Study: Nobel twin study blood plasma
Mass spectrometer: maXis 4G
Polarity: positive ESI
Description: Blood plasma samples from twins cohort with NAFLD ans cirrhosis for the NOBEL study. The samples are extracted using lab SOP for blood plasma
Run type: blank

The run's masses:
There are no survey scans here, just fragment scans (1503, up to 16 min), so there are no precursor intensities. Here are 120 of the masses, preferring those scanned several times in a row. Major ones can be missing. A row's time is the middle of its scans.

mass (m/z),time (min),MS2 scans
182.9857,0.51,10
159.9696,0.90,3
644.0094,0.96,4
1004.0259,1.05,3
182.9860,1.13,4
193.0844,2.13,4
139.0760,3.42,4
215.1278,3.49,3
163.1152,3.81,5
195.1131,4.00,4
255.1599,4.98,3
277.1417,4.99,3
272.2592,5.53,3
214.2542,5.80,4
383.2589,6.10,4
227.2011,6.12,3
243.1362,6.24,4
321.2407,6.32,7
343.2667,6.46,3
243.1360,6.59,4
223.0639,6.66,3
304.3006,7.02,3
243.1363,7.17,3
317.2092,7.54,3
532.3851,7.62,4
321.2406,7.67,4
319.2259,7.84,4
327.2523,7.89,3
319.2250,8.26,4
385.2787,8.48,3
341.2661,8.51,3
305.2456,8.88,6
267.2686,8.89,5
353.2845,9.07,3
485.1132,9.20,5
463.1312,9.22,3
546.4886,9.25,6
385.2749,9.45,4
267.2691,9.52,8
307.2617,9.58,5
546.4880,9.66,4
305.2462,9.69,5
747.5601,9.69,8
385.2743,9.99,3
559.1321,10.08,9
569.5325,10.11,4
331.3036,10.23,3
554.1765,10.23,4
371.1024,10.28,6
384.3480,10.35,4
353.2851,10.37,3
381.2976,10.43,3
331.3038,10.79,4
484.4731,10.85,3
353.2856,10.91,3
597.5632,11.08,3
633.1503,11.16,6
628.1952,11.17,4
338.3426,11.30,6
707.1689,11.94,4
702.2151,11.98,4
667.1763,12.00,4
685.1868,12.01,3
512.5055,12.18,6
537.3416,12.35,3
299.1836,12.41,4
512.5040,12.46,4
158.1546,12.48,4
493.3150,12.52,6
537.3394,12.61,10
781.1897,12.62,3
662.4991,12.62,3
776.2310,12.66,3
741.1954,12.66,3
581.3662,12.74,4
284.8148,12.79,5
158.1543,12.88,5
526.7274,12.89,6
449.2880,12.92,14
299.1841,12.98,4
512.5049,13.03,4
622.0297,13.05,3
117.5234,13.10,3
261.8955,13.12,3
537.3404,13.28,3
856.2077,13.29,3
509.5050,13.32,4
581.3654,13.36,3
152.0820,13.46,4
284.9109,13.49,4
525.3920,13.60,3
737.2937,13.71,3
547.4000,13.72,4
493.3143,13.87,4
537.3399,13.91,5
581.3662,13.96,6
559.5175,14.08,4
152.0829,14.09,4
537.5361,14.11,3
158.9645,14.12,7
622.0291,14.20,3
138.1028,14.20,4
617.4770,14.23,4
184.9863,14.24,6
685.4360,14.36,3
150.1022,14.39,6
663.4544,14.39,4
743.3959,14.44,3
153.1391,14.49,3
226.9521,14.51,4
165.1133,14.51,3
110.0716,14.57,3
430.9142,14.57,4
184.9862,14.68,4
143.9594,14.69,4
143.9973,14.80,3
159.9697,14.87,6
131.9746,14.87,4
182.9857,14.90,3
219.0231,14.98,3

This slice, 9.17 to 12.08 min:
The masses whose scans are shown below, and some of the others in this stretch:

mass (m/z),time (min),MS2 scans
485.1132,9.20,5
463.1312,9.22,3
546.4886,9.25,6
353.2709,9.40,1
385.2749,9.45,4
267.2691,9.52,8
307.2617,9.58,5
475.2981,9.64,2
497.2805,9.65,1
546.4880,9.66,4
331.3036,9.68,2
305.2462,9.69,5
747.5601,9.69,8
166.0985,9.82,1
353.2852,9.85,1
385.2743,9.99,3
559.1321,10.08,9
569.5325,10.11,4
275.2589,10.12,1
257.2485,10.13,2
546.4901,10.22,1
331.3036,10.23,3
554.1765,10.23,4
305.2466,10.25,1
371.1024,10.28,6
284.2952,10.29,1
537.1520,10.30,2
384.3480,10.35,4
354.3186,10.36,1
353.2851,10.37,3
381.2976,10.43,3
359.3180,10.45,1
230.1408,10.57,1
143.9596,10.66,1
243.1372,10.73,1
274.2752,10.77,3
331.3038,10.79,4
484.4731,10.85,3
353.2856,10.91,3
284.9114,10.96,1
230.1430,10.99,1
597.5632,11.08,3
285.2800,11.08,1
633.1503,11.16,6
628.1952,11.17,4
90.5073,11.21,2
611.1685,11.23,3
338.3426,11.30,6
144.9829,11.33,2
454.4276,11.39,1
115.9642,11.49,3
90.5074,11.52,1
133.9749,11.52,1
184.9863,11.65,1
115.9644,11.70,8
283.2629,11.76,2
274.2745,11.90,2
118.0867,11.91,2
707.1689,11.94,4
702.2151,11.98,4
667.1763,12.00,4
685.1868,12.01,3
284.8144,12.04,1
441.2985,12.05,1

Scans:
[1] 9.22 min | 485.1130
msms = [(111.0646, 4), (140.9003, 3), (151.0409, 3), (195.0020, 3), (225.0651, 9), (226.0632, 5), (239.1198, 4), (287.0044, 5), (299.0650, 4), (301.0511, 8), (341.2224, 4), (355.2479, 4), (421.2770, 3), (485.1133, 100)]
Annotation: The ion is C23H21F3N2NaO3S+. Another ion of the same compound would help confirm this.
Assigned peaks:
- 485.1133: C23H21F3N2NaO3S+ precursor
- 301.0511: C14H12F3O2S+

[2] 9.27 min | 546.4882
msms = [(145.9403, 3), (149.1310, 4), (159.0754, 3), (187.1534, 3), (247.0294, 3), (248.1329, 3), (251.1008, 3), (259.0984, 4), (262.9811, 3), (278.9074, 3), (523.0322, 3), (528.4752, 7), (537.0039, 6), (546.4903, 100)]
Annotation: Best ion formula, uncertain: C35H64NO3+.

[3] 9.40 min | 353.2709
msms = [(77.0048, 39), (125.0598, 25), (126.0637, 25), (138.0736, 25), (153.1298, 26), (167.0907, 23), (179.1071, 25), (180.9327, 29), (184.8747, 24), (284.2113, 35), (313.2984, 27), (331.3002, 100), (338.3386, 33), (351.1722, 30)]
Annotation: By mass alone: 125.0598 C7H9O2+.

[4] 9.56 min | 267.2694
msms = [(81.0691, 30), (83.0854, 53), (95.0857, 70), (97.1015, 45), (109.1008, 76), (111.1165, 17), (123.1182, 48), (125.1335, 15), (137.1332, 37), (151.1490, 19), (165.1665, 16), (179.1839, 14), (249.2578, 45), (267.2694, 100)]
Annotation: The ion is C18H35O+.
Assigned peaks:
- 267.2694: C18H35O+ precursor
- 249.2578: C18H33+
- 151.1490: C11H19+
- 137.1332: C10H17+
- 111.1165: C8H15+
- 109.1008: C8H13+
- 97.1015: C7H13+
- 95.0857: C7H11+
- 83.0854: C6H11+
- 81.0691: C6H9+

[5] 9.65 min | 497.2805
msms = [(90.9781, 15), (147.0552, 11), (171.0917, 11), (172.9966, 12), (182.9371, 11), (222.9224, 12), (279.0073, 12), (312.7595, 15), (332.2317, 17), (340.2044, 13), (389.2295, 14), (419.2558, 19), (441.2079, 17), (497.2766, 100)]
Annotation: Best ion formula, uncertain: C28H43NaO4P+. Another ion of the same compound would help confirm this.

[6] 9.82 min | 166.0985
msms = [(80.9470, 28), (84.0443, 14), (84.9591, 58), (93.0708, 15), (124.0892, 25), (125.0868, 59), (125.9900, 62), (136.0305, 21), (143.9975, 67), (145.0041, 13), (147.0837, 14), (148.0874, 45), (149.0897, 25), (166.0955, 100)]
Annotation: Neutral losses: H2O to 148.0874. By mass alone: 84.0443 C4H6NO+.

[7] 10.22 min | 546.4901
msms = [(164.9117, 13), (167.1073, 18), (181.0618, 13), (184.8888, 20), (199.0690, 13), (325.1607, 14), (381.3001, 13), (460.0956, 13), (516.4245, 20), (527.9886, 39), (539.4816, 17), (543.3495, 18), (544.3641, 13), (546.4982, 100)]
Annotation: By mass alone: 167.1073 C10H15O2+.

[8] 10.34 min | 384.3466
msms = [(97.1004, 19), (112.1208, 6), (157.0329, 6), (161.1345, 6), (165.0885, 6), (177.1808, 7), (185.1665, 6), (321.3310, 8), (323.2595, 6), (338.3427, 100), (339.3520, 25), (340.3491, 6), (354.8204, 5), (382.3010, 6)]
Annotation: The ion is C23H46NO3+.
Assigned peaks:
- 338.3427: C22H44NO+
- 97.1004: C7H13+

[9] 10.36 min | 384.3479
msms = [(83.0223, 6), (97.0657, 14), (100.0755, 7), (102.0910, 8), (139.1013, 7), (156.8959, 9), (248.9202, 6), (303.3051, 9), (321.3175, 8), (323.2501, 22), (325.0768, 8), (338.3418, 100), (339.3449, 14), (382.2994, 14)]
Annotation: The ion is C23H46NO3+. Likely class: Carboxylic acids and derivatives.
Assigned peaks:
- 338.3418: C22H44NO+
- 303.3051: C22H39+
- 102.0910: C5H12NO+
- 100.0755: C5H10NO+
- 97.0657: C6H9O+

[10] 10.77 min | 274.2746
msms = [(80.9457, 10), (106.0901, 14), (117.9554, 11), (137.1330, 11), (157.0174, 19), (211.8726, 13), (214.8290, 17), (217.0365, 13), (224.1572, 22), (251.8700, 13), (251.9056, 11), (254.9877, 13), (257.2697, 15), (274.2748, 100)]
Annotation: Best ion formula, uncertain: C16H36NO2+. Another ion of the same compound would help confirm this.

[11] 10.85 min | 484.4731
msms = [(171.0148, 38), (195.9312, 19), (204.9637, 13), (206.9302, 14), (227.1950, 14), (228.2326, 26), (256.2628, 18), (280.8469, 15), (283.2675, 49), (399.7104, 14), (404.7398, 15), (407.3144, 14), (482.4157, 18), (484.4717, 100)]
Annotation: Best ion formula, uncertain: C30H62NO3+. Much of the strong signal is not assigned to this ion.

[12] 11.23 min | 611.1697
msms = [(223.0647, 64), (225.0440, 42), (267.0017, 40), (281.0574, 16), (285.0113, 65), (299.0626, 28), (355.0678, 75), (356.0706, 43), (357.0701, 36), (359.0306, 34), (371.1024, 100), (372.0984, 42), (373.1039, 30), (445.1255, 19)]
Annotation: Reads as siloxane background ion.

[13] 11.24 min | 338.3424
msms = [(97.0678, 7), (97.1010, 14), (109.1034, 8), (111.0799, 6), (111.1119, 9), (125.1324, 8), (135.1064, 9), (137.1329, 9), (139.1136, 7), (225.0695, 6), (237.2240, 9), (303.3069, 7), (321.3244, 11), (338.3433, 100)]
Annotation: Best ion formula, uncertain: C22H44NO+.

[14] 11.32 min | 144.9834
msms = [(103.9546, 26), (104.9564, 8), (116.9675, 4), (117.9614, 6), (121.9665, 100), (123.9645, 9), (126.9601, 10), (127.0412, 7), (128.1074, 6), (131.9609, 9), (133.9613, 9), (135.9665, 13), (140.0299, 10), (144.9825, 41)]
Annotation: Reads as chromium adduct ion (CrC2H7NO3+).

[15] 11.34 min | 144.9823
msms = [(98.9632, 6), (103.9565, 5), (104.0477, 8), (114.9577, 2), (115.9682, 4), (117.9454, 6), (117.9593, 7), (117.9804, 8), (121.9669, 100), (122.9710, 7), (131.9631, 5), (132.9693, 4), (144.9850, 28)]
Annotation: Reads as inorganic or metal-containing ion.

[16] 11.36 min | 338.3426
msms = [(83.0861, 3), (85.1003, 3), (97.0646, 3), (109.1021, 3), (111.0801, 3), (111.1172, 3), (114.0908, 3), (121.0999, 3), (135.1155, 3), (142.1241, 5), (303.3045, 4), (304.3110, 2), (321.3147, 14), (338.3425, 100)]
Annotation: Probably FA 22:1 amide, C22H43NO, as [M+H]+.
Assigned peaks:
- 338.3425: C22H44NO+ precursor
- 321.3147: C22H41O+
- 303.3045: C22H39+
- 114.0908: C6H12NO+
- 111.1172: C8H15+
- 111.0801: C7H11O+
- 109.1021: C8H13+
- 97.0646: C6H9O+
- 85.1003: C6H13+
- 83.0861: C6H11+

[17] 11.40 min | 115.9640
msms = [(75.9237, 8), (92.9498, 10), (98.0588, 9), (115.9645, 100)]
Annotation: Reads as inorganic or metal-containing ion. This scan alone may not settle the call.

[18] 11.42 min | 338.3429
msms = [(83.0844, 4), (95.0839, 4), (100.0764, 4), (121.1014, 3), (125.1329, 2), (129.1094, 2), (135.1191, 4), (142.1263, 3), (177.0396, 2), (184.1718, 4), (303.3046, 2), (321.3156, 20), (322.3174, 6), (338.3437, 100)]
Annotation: Probably FA 22:1 amide, C22H43NO, as [M+H]+.
Assigned peaks:
- 338.3437: C22H44NO+ precursor
- 321.3156: C22H41O+
- 303.3046: C22H39+
- 125.1329: C9H17+
- 121.1014: C9H13+
- 100.0764: C5H10NO+

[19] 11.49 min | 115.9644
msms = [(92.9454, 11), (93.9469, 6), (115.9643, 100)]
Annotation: Reads as inorganic or metal-containing ion. This scan alone may not settle the call.

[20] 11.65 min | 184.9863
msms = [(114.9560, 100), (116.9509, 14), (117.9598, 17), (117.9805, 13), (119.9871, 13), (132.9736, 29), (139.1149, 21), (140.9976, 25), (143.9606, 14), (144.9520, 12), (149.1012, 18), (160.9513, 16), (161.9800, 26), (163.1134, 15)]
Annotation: Reads as inorganic or metal-containing ion.

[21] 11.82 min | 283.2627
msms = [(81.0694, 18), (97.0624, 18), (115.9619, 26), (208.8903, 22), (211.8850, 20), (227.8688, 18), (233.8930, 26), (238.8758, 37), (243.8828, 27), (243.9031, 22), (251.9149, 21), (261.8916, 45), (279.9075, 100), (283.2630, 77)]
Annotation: Best ion formula, uncertain: C18H35O2+. Much of the strong signal is not assigned to this ion.

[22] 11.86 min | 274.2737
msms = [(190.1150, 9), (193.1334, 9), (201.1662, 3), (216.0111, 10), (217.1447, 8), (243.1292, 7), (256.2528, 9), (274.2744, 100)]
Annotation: Best ion formula, uncertain: C16H36NO2+.

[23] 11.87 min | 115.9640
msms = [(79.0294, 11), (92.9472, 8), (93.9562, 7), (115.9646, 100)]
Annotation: Reads as inorganic or metal-containing ion. This scan alone may not settle the call.

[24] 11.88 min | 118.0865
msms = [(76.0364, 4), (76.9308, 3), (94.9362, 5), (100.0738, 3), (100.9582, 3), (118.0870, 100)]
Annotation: Best ion formula, uncertain: C5H12NO2+.

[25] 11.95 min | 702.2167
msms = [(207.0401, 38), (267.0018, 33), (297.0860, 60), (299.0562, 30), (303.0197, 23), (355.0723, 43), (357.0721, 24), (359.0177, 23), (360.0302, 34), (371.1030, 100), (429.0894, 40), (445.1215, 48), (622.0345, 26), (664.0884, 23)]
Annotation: Reads as siloxane background ion. This scan alone may not settle the call.

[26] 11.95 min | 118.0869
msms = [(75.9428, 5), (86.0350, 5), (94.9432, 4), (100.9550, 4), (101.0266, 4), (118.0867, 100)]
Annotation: Best ion formula, uncertain: C5H12NO2+. This scan alone may not settle the call.

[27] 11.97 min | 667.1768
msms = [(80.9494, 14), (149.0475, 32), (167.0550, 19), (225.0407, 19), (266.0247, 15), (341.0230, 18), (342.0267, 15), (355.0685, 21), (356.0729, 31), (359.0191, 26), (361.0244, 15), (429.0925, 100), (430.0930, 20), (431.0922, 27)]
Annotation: Reads as siloxane background ion. This scan alone may not settle the call.

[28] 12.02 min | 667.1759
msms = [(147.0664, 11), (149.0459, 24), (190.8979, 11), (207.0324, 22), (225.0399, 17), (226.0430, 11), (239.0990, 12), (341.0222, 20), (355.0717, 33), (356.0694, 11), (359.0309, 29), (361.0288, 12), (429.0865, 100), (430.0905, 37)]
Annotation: Reads as siloxane background ion.

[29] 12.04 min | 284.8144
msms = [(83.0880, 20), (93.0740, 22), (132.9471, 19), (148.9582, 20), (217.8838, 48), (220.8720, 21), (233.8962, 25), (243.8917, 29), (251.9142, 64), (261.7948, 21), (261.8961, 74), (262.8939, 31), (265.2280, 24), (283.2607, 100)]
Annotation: No annotation.

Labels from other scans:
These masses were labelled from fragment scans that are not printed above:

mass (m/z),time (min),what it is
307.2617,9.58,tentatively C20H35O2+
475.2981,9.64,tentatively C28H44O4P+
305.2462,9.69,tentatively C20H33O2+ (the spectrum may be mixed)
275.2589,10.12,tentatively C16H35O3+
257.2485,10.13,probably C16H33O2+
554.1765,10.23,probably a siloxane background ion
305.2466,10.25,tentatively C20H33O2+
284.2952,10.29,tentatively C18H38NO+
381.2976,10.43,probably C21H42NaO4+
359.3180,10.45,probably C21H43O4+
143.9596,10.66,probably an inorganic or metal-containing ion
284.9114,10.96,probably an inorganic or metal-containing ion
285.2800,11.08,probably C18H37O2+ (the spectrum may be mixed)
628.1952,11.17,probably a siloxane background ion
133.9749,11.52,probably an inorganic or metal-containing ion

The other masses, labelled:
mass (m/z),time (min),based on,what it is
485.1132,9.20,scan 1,probably C23H21F3N2NaO3S+
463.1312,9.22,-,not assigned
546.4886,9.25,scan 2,tentatively C35H64NO3+
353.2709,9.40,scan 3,not assigned
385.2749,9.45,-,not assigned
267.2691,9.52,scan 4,C18H35O+
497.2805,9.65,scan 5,tentatively C28H43NaO4P+
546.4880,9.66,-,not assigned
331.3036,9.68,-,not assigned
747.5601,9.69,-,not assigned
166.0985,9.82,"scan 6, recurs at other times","not assigned (perhaps background, or a peak's tail)"
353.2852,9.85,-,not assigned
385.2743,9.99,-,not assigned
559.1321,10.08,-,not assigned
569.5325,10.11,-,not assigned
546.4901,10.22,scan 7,not assigned
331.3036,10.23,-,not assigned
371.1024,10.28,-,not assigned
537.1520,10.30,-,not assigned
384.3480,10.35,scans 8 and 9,C23H46NO3+
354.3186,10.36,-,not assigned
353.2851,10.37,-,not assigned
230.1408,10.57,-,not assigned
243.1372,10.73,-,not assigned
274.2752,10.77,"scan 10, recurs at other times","tentatively C16H36NO2+ (perhaps background, or a peak's tail)"
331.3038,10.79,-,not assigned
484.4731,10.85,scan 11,tentatively C30H62NO3+ (the spectrum may be mixed)
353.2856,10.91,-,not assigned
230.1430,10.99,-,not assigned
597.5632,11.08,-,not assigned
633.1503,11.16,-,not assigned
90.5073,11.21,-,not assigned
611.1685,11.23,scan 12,probably a siloxane background ion
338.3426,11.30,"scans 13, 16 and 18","likely FA 22:1 amide, C22H43NO [M+H]+, usually a lab contaminant"
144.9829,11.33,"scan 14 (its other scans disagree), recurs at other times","probably a chromium adduct ion (perhaps background, or a peak's tail)"
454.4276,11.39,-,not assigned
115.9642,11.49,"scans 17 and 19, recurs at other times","probably an inorganic or metal-containing ion (perhaps background, or a peak's tail)"
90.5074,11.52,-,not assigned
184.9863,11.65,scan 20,probably an inorganic or metal-containing ion
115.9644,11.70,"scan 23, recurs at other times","probably an inorganic or metal-containing ion (perhaps background, or a peak's tail)"
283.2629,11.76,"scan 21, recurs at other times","tentatively C18H35O2+ (the spectrum may be mixed) (perhaps background, or a peak's tail)"
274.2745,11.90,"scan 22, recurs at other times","tentatively C16H36NO2+ (perhaps background, or a peak's tail)"
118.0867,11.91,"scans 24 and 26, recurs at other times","tentatively C5H12NO2+ (perhaps background, or a peak's tail)"
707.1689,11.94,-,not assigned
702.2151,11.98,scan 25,probably a siloxane background ion
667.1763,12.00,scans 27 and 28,probably a siloxane background ion
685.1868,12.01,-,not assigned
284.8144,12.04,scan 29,not assigned
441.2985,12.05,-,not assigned